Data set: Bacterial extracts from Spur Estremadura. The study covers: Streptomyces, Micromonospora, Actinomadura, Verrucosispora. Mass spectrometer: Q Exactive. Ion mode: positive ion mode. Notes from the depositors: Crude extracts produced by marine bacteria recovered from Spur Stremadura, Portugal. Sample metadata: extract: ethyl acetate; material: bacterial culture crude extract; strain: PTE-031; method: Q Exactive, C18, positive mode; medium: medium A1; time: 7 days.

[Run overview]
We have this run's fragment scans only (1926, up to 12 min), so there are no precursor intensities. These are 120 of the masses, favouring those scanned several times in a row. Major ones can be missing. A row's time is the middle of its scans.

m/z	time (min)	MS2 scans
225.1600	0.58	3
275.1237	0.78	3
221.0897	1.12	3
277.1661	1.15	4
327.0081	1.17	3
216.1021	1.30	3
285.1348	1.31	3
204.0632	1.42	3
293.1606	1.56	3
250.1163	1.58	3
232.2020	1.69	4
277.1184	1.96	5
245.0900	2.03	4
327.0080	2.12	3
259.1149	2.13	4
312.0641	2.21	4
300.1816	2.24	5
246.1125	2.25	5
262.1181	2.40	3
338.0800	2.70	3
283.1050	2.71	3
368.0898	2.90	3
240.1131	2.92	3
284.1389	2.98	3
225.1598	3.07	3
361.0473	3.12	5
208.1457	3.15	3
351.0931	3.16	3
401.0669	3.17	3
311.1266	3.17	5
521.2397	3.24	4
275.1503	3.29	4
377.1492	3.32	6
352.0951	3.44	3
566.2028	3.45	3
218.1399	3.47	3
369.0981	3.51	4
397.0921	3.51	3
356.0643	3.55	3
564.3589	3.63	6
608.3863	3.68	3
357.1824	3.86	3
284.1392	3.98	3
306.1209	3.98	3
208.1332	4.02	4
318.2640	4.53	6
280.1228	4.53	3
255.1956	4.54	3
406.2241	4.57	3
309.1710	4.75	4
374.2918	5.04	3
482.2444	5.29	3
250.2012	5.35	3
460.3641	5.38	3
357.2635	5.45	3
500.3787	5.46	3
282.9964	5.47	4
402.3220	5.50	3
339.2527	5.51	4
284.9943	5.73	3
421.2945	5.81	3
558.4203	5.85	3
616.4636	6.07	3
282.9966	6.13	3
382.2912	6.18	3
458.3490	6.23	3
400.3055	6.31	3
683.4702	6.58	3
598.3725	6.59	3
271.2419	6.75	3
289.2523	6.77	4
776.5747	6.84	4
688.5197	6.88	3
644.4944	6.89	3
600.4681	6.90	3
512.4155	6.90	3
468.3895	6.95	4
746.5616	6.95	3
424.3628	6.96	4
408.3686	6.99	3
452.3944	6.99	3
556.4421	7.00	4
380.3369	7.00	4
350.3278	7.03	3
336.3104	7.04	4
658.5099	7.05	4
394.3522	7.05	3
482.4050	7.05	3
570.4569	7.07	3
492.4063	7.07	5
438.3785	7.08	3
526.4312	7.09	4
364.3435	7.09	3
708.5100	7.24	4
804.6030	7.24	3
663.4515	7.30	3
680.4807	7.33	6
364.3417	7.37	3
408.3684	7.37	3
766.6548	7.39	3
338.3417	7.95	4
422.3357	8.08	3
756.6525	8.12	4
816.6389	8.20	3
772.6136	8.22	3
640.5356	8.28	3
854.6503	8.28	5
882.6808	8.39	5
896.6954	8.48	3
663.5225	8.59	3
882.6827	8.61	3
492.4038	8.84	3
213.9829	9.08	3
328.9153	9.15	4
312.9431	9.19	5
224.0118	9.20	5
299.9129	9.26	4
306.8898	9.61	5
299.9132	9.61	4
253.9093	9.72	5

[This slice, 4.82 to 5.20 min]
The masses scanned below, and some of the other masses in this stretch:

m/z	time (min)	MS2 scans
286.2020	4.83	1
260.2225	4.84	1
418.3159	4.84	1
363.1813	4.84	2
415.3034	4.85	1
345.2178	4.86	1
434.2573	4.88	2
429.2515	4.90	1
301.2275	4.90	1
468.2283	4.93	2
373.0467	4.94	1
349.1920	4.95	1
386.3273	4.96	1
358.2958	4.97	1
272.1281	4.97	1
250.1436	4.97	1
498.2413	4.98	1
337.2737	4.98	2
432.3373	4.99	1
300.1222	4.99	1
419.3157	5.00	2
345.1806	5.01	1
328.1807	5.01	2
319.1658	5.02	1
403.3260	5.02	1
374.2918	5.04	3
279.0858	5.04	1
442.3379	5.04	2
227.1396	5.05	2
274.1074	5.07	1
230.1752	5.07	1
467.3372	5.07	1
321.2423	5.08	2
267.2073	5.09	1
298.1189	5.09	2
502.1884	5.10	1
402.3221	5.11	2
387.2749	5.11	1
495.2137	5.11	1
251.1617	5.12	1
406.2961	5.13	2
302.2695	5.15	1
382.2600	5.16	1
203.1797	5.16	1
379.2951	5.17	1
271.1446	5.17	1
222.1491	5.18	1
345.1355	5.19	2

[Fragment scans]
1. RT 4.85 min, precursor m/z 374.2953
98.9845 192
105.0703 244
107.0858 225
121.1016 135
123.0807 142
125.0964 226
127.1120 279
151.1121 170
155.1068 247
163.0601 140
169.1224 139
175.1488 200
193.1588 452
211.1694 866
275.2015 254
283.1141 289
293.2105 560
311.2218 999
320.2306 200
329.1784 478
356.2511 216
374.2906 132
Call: By mass alone: 121.1016 C9H13+, 107.0858 C8H11+, 105.0703 C8H9+.

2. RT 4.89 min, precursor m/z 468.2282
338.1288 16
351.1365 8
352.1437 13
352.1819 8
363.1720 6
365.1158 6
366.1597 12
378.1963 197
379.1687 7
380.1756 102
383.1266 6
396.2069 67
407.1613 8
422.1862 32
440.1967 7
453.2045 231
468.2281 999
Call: Best ion formula, uncertain: C29H30N3O3+.
Fragment ions:
  468.2281 = C29H30N3O3+ precursor
  453.2045 = C28H27N3O3+•
  422.1862 = C27H24N3O2+ loss of C2H6O
  396.2069 = C26H26N3O+ loss of C3H4O2
  380.1756 = C25H22N3O+ loss of C4H8O2
  378.1963 = C26H24N3+ loss of C3H6O3
  366.1597 = C24H20N3O+
  352.1437 = C23H18N3O+
  338.1288 = C22H16N3O+

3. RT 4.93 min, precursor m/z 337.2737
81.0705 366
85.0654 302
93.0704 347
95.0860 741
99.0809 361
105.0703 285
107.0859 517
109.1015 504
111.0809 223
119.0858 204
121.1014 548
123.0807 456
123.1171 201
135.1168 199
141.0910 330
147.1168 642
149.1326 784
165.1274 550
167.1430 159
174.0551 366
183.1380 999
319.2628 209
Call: The ion is C21H37O3+.
Fragment ions:
  319.2628 = C21H35O2+ loss of H2O
  183.1380 = C11H19O2+
  167.1430 = C11H19O+
  165.1274 = C11H17O+
  149.1326 = C11H17+
  147.1168 = C11H15+
  141.0910 = C8H13O2+
  135.1168 = C10H15+
  123.1171 = C9H15+
  123.0807 = C8H11O+
  121.1014 = C9H13+
  119.0858 = C9H11+
  111.0809 = C7H11O+
  109.1015 = C8H13+
  107.0859 = C8H11+
  105.0703 = C8H9+
  99.0809 = C6H11O+
  95.0860 = C7H11+
  93.0704 = C7H9+
  85.0654 = C5H9O+
  81.0705 = C6H9+

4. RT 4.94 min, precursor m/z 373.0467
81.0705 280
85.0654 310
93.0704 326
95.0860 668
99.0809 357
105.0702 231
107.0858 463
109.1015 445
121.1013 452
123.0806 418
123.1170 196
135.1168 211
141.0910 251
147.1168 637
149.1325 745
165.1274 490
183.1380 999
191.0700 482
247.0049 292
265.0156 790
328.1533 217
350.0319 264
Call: By mass alone: 149.1325 C11H17+, 147.1168 C11H15+, 135.1168 C10H15+, 123.1170 C9H15+, 121.1013 C9H13+, 109.1015 C8H13+, 107.0858 C8H11+, 105.0702 C8H9+, 99.0809 C6H11O+, 95.0860 C7H11+, 93.0704 C7H9+, 85.0654 C5H9O+, 81.0705 C6H9+.

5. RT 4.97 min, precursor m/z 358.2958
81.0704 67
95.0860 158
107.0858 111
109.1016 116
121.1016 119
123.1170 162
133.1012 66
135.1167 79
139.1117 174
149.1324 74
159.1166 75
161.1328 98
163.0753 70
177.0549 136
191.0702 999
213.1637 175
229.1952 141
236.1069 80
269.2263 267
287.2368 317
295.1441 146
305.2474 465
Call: Likely formula C20H36O4 ([M+NH4]+, ion C20H40NO4+).
Fragment ions:
  305.2474 = C20H33O2+ loss of 2 H2O + NH3
  287.2368 = C20H31O+
  269.2263 = C20H29+
  229.1952 = C17H25+
  163.0753 = C10H11O2+
  161.1328 = C12H17+
  159.1166 = C12H15+
  149.1324 = C11H17+
  139.1117 = C9H15O+
  135.1167 = C10H15+
  133.1012 = C10H13+
  123.1170 = C9H15+
  121.1016 = C9H13+
  109.1016 = C8H13+
  107.0858 = C8H11+
  95.0860 = C7H11+
  81.0704 = C6H9+

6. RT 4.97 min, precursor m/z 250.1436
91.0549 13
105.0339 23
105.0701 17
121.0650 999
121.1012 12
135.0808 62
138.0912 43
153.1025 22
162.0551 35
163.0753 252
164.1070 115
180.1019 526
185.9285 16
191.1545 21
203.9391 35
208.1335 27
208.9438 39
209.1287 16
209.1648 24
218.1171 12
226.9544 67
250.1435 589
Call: The ion is C14H20NO3+.
Fragment ions:
  250.1435 = C14H20NO3+ precursor
  180.1019 = C10H14NO2+ loss of C4H6O
  164.1070 = C10H14NO+ loss of C4H6O2
  163.0753 = C10H11O2+ loss of C4H9NO
  138.0912 = C8H12NO+
  135.0808 = C9H11O+
  121.0650 = C8H9O+

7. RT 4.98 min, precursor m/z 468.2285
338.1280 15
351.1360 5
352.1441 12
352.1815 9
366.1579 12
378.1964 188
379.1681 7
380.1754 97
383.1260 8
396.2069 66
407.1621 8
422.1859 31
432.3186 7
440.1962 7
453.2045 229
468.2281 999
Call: Best ion formula, uncertain: C29H30N3O3+.
Fragment ions:
  468.2281 = C29H30N3O3+ precursor
  453.2045 = C28H27N3O3+•
  422.1859 = C27H24N3O2+ loss of C2H6O
  396.2069 = C26H26N3O+ loss of C3H4O2
  380.1754 = C25H22N3O+ loss of C4H8O2
  378.1964 = C26H24N3+ loss of C3H6O3
  366.1579 = C24H20N3O+
  352.1441 = C23H18N3O+
  338.1280 = C22H16N3O+

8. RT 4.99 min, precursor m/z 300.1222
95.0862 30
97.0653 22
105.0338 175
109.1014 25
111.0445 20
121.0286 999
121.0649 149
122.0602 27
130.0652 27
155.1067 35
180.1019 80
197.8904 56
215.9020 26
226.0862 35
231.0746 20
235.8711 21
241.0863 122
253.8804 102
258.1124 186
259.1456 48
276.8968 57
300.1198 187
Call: Best ion formula, uncertain: C17H18NO4+.
Fragment ions:
  300.1198 = C17H18NO4+ precursor
  258.1124 = C15H16NO3+ loss of C2H2O
  241.0863 = C15H13O3+ loss of C2H5NO
  180.1019 = C10H14NO2+
  121.0649 = C8H9O+
  121.0286 = C7H5O2+
  105.0338 = C7H5O+

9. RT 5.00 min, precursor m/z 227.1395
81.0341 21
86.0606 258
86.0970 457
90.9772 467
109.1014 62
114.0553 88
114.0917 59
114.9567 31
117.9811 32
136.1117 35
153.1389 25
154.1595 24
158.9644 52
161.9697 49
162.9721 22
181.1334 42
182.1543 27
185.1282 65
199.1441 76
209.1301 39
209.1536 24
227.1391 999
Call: The ion is C11H19N2O3+. Class: Carboxylic acids and derivatives.
Fragment ions:
  227.1391 = C11H19N2O3+ precursor
  199.1441 = C10H19N2O2+ loss of CO
  185.1282 = C9H17N2O2+ loss of C2H2O
  181.1334 = C10H17N2O+ loss of CH2O2
  153.1389 = C9H17N2+ loss of C2H2O3
  136.1117 = C9H14N+ loss of C2H5NO3
  114.0917 = C6H12NO+
  114.0553 = C5H8NO2+
  109.1014 = C8H13+
  86.0970 = C5H12N+
  86.0606 = C4H8NO+
  81.0341 = C5H5O+

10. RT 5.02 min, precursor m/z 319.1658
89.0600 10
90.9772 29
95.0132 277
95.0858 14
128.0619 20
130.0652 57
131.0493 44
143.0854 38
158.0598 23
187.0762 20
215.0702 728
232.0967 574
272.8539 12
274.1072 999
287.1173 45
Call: Likely formula C17H22N2O4 ([M+H]+, ion C17H23N2O4+).
Structure candidates, most likely first:
  CCOC(=O)c1c(CN(C)C)n(C)c2ccc(OC(C)=O)cc12 as [M+H]+ (25%)
  O=C(c1coc2ccc(O)c(CN3CCOCC3)c12)C1CC1 as [M+NH4]+ (4%)
  none of these (71%)
Fragment ions:
  274.1072 = C15H16NO4+ loss of C2H7N
  232.0967 = C13H14NO3+ loss of C4H9NO
  215.0702 = C13H11O3+
  131.0493 = C9H7O+
  130.0652 = C9H8N+
  95.0132 = C5H3O2+

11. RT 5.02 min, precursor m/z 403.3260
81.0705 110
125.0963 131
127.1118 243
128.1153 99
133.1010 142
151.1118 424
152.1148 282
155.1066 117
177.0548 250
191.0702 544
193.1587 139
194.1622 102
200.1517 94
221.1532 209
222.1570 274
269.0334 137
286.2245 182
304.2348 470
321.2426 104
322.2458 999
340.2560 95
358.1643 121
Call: By mass alone: 133.1010 C10H13+, 81.0705 C6H9+.

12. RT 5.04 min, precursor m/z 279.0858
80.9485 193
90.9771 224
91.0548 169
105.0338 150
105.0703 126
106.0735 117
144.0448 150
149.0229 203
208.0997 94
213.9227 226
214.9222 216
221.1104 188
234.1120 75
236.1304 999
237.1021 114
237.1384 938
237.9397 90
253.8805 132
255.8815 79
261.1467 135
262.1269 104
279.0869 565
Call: By mass alone: 105.0703 C8H9+, 91.0548 C7H7+. Commonly read as 91.0548 (benzyl or tropylium), though other structures fit.

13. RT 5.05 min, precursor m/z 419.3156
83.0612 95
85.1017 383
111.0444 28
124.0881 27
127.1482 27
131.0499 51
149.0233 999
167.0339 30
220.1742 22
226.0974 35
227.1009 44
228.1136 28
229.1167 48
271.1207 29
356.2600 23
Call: Likely formula C26H42O4 ([M+H]+, ion C26H43O4+). Class: Benzene and substituted derivatives.
Fragment ions:
  149.0233 = C8H5O3+
  131.0499 = C9H7O+
  85.1017 = C6H13+

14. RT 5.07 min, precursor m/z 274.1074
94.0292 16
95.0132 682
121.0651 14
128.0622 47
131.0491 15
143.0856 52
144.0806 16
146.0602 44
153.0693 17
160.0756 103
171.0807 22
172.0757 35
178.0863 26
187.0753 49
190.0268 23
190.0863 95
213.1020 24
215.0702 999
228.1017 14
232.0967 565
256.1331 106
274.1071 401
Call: The ion is C15H16NO4+.
Fragment ions:
  274.1071 = C15H16NO4+ precursor
  232.0967 = C13H14NO3+ loss of C2H2O
  215.0702 = C13H11O3+ loss of C2H5NO
  190.0863 = C11H12NO2+ loss of C4H4O2
  187.0753 = C12H11O2+ loss of C3H5NO2
  160.0756 = C10H10NO+
  146.0602 = C9H8NO+
  143.0856 = C11H11+
  95.0132 = C5H3O2+

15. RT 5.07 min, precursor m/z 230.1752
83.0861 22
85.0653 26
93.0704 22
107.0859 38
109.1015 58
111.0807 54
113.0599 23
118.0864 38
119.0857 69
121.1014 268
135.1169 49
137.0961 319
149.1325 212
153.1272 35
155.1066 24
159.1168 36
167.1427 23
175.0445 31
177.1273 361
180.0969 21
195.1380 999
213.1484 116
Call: Likely formula C12H20O3 ([M+NH4]+, ion C12H24NO3+). Class: Lactones.
Fragment ions:
  213.1484 = C12H21O3+ loss of NH3
  195.1380 = C12H19O2+ loss of H2O + NH3
  177.1273 = C12H17O+ loss of 2 H2O + NH3
  149.1325 = C11H17+
  137.0961 = C9H13O+
  135.1169 = C10H15+
  121.1014 = C9H13+
  119.0857 = C9H11+
  111.0807 = C7H11O+
  109.1015 = C8H13+

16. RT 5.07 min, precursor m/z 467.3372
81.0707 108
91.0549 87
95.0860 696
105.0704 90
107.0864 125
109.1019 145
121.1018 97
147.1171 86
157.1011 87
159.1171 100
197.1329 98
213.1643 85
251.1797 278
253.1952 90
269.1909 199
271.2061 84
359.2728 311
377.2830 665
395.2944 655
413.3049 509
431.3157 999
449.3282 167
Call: The ion is C27H47O6+. Class: Steroids and steroid derivatives.
Fragment ions:
  449.3282 = C27H45O5+ loss of H2O
  431.3157 = C27H43O4+ loss of 2 H2O
  413.3049 = C27H41O3+ loss of 3 H2O
  395.2944 = C27H39O2+
  377.2830 = C27H37O+
  253.1952 = C19H25+
  251.1797 = C19H23+
  213.1643 = C16H21+
  197.1329 = C15H17+
  159.1171 = C12H15+
  157.1011 = C12H13+
  147.1171 = C11H15+
  121.1018 = C9H13+
  109.1019 = C8H13+
  107.0864 = C8H11+
  105.0704 = C8H9+
  95.0860 = C7H11+
  91.0549 = C7H7+
  81.0707 = C6H9+

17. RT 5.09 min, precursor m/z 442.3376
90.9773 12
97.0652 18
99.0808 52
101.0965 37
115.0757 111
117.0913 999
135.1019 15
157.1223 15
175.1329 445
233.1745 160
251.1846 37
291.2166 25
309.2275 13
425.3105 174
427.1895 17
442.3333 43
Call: [M+NH4]+ of C21H44O8, probably PPG (7), CC(O)COC(C)COC(C)COC(C)COC(C)COC(C)COC(C)CO. Class: Organooxygen compounds.
Structure candidates for C21H44O8 [M+NH4]+, most likely first:
  PPG (7), CC(O)COC(C)COC(C)COC(C)COC(C)COC(C)COC(C)CO (76%)
  CC(O)COCC(C)OCC(C)OCC(C)OCC(C)OCC(C)OCC(C)O (4%)
  none of these (20%)
Fragment ions:
  442.3333 = C21H48NO8+ precursor
  425.3105 = C21H45O8+ loss of NH3
  233.1745 = C12H25O4+
  175.1329 = C9H19O3+
  117.0913 = C6H13O2+
  115.0757 = C6H11O2+
  99.0808 = C6H11O+

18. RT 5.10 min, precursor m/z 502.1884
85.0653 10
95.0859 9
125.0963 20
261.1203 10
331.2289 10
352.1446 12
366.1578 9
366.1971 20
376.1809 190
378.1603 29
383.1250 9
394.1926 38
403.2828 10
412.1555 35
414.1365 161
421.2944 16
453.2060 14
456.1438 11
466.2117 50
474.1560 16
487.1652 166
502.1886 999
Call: Neutral losses: HCl to 466.2117. By mass alone: 85.0653 C5H9O+.

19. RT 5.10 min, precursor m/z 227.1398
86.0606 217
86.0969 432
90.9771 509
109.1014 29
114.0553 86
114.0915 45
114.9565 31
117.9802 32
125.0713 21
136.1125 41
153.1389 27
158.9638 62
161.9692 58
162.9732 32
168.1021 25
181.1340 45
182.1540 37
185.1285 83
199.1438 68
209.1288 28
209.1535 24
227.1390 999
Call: The ion is C11H19N2O3+. Class: Carboxylic acids and derivatives.
Fragment ions:
  227.1390 = C11H19N2O3+ precursor
  209.1288 = C11H17N2O2+ loss of H2O
  199.1438 = C10H19N2O2+ loss of CO
  185.1285 = C9H17N2O2+ loss of C2H2O
  181.1340 = C10H17N2O+ loss of CH2O2
  168.1021 = C9H14NO2+ loss of C2H5NO
  153.1389 = C9H17N2+ loss of C2H2O3
  136.1125 = C9H14N+ loss of C2H5NO3
  125.0713 = C6H9N2O+
  114.0915 = C6H12NO+
  114.0553 = C5H8NO2+
  109.1014 = C8H13+
  86.0969 = C5H12N+
  86.0606 = C4H8NO+

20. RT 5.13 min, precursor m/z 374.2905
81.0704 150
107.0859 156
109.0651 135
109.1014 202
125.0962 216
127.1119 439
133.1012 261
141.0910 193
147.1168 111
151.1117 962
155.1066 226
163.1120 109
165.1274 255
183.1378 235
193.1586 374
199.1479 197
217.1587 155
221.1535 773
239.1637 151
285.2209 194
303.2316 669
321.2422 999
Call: Likely formula C20H36O5 ([M+NH4]+, ion C20H40NO5+). Class: Prenol lipids.
Fragment ions:
  321.2422 = C20H33O3+ loss of 2 H2O + NH3
  303.2316 = C20H31O2+
  285.2209 = C20H29O+
  199.1479 = C15H19+
  193.1586 = C13H21O+
  183.1378 = C11H19O2+
  165.1274 = C11H17O+
  163.1120 = C11H15O+
  155.1066 = C9H15O2+
  151.1117 = C10H15O+
  147.1168 = C11H15+
  141.0910 = C8H13O2+
  133.1012 = C10H13+
  127.1119 = C8H15O+
  125.0962 = C8H13O+
  109.1014 = C8H13+
  109.0651 = C7H9O+
  107.0859 = C8H11+
  81.0704 = C6H9+

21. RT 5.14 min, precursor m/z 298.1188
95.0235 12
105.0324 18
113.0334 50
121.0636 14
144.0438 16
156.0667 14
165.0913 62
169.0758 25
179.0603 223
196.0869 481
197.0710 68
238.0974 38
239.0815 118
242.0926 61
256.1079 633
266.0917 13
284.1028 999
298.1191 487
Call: Likely formula C16H15N3O3 ([M+H]+, ion C16H16N3O3+). Class: Harmala alkaloids.
Structure candidates for C16H15N3O3 [M+H]+, most likely first:
  COC(=O)c1cc2c([nH]c3ccccc32)c(CNC(C)=O)n1 (in silico) (16%)
  COC(=O)c1cc2c([nH]c3ccc(NC(C)=O)cc32)c(C)n1 (10%)
  COC(=O)c1cc(C#CCNC(C)=O)c2cccc(N)c2n1 (4%)
  none of these (70%)
Fragment ions:
  298.1191 = C16H16N3O3+ precursor
  284.1028 = C15H14N3O3+ loss of CH2
  256.1079 = C14H14N3O2+ loss of C2H2O
  242.0926 = C13H12N3O2+ loss of C3H4O
  239.0815 = C14H11N2O2+ loss of C2H5NO
  197.0710 = C12H9N2O+
  196.0869 = C12H10N3+
  179.0603 = C12H7N2+
  165.0913 = C10H13O2+

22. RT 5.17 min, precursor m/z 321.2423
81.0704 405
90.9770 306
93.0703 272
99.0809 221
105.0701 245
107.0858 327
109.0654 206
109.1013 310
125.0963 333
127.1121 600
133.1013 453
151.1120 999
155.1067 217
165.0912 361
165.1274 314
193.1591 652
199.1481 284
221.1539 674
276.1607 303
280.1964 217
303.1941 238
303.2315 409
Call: Comes out with scan 20, and the two masses fit one molecule, C20H36O5, as [M+NH4]+ there and [M+H-2H2O]+ here. That would make the ion C20H33O3+.
Fragment ions:
  303.2315 = C20H31O2+ loss of H2O
  221.1539 = C14H21O2+
  193.1591 = C13H21O+
  165.1274 = C11H17O+
  165.0912 = C10H13O2+
  155.1067 = C9H15O2+
  151.1120 = C10H15O+
  133.1013 = C10H13+
  127.1121 = C8H15O+
  125.0963 = C8H13O+
  109.1013 = C8H13+
  109.0654 = C7H9O+
  107.0858 = C8H11+
  105.0701 = C8H9+
  99.0809 = C6H11O+
  93.0703 = C7H9+
  81.0704 = C6H9+

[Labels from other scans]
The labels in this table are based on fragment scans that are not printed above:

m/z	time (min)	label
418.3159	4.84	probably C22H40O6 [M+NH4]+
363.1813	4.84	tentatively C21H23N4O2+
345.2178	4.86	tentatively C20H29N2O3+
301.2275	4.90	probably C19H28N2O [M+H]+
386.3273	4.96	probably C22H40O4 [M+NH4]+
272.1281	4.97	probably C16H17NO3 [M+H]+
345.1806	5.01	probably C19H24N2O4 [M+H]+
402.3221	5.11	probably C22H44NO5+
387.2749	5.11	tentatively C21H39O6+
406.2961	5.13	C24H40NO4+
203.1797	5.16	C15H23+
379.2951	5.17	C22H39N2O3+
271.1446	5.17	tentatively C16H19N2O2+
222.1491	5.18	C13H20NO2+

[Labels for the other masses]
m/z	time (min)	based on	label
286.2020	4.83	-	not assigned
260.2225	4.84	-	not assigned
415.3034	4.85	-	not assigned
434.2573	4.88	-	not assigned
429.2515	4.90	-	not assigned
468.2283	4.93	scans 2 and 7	tentatively C29H30N3O3+
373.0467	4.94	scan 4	not assigned
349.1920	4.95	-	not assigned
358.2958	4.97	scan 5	probably C20H36O4 [M+NH4]+
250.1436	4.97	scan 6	C14H20NO3+
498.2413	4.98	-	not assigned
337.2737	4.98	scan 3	C21H37O3+
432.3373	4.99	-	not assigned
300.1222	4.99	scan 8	tentatively C17H18NO4+
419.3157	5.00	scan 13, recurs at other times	probably C26H42O4 [M+H]+ (perhaps background, or a peak's tail)
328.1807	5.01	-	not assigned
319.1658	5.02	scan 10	probably C17H22N2O4 [M+H]+
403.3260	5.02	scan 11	not assigned
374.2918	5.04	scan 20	probably C20H36O5 [M+NH4]+
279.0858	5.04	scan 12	not assigned
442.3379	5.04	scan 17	likely PPG (7), C21H44O8 [M+NH4]+, usually a lab contaminant
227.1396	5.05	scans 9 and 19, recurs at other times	C11H19N2O3+ (perhaps background, or a peak's tail)
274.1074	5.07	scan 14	C15H16NO4+
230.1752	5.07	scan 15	probably C12H20O3 [M+NH4]+
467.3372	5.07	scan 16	C27H47O6+
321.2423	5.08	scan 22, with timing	probably [M+H-2H2O]+ of the molecule that gives 374.2918 (C20H36O5)
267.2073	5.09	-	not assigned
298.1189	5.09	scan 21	probably C16H15N3O3 [M+H]+
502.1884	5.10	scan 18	not assigned
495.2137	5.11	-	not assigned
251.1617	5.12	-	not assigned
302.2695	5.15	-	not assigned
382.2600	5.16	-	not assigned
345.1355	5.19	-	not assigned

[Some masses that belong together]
- At 5.04 min, 2 masses probably come from one molecule, C20H36O5: 374.2918 [M+NH4]+ and 321.2423 [M+H-2H2O]+.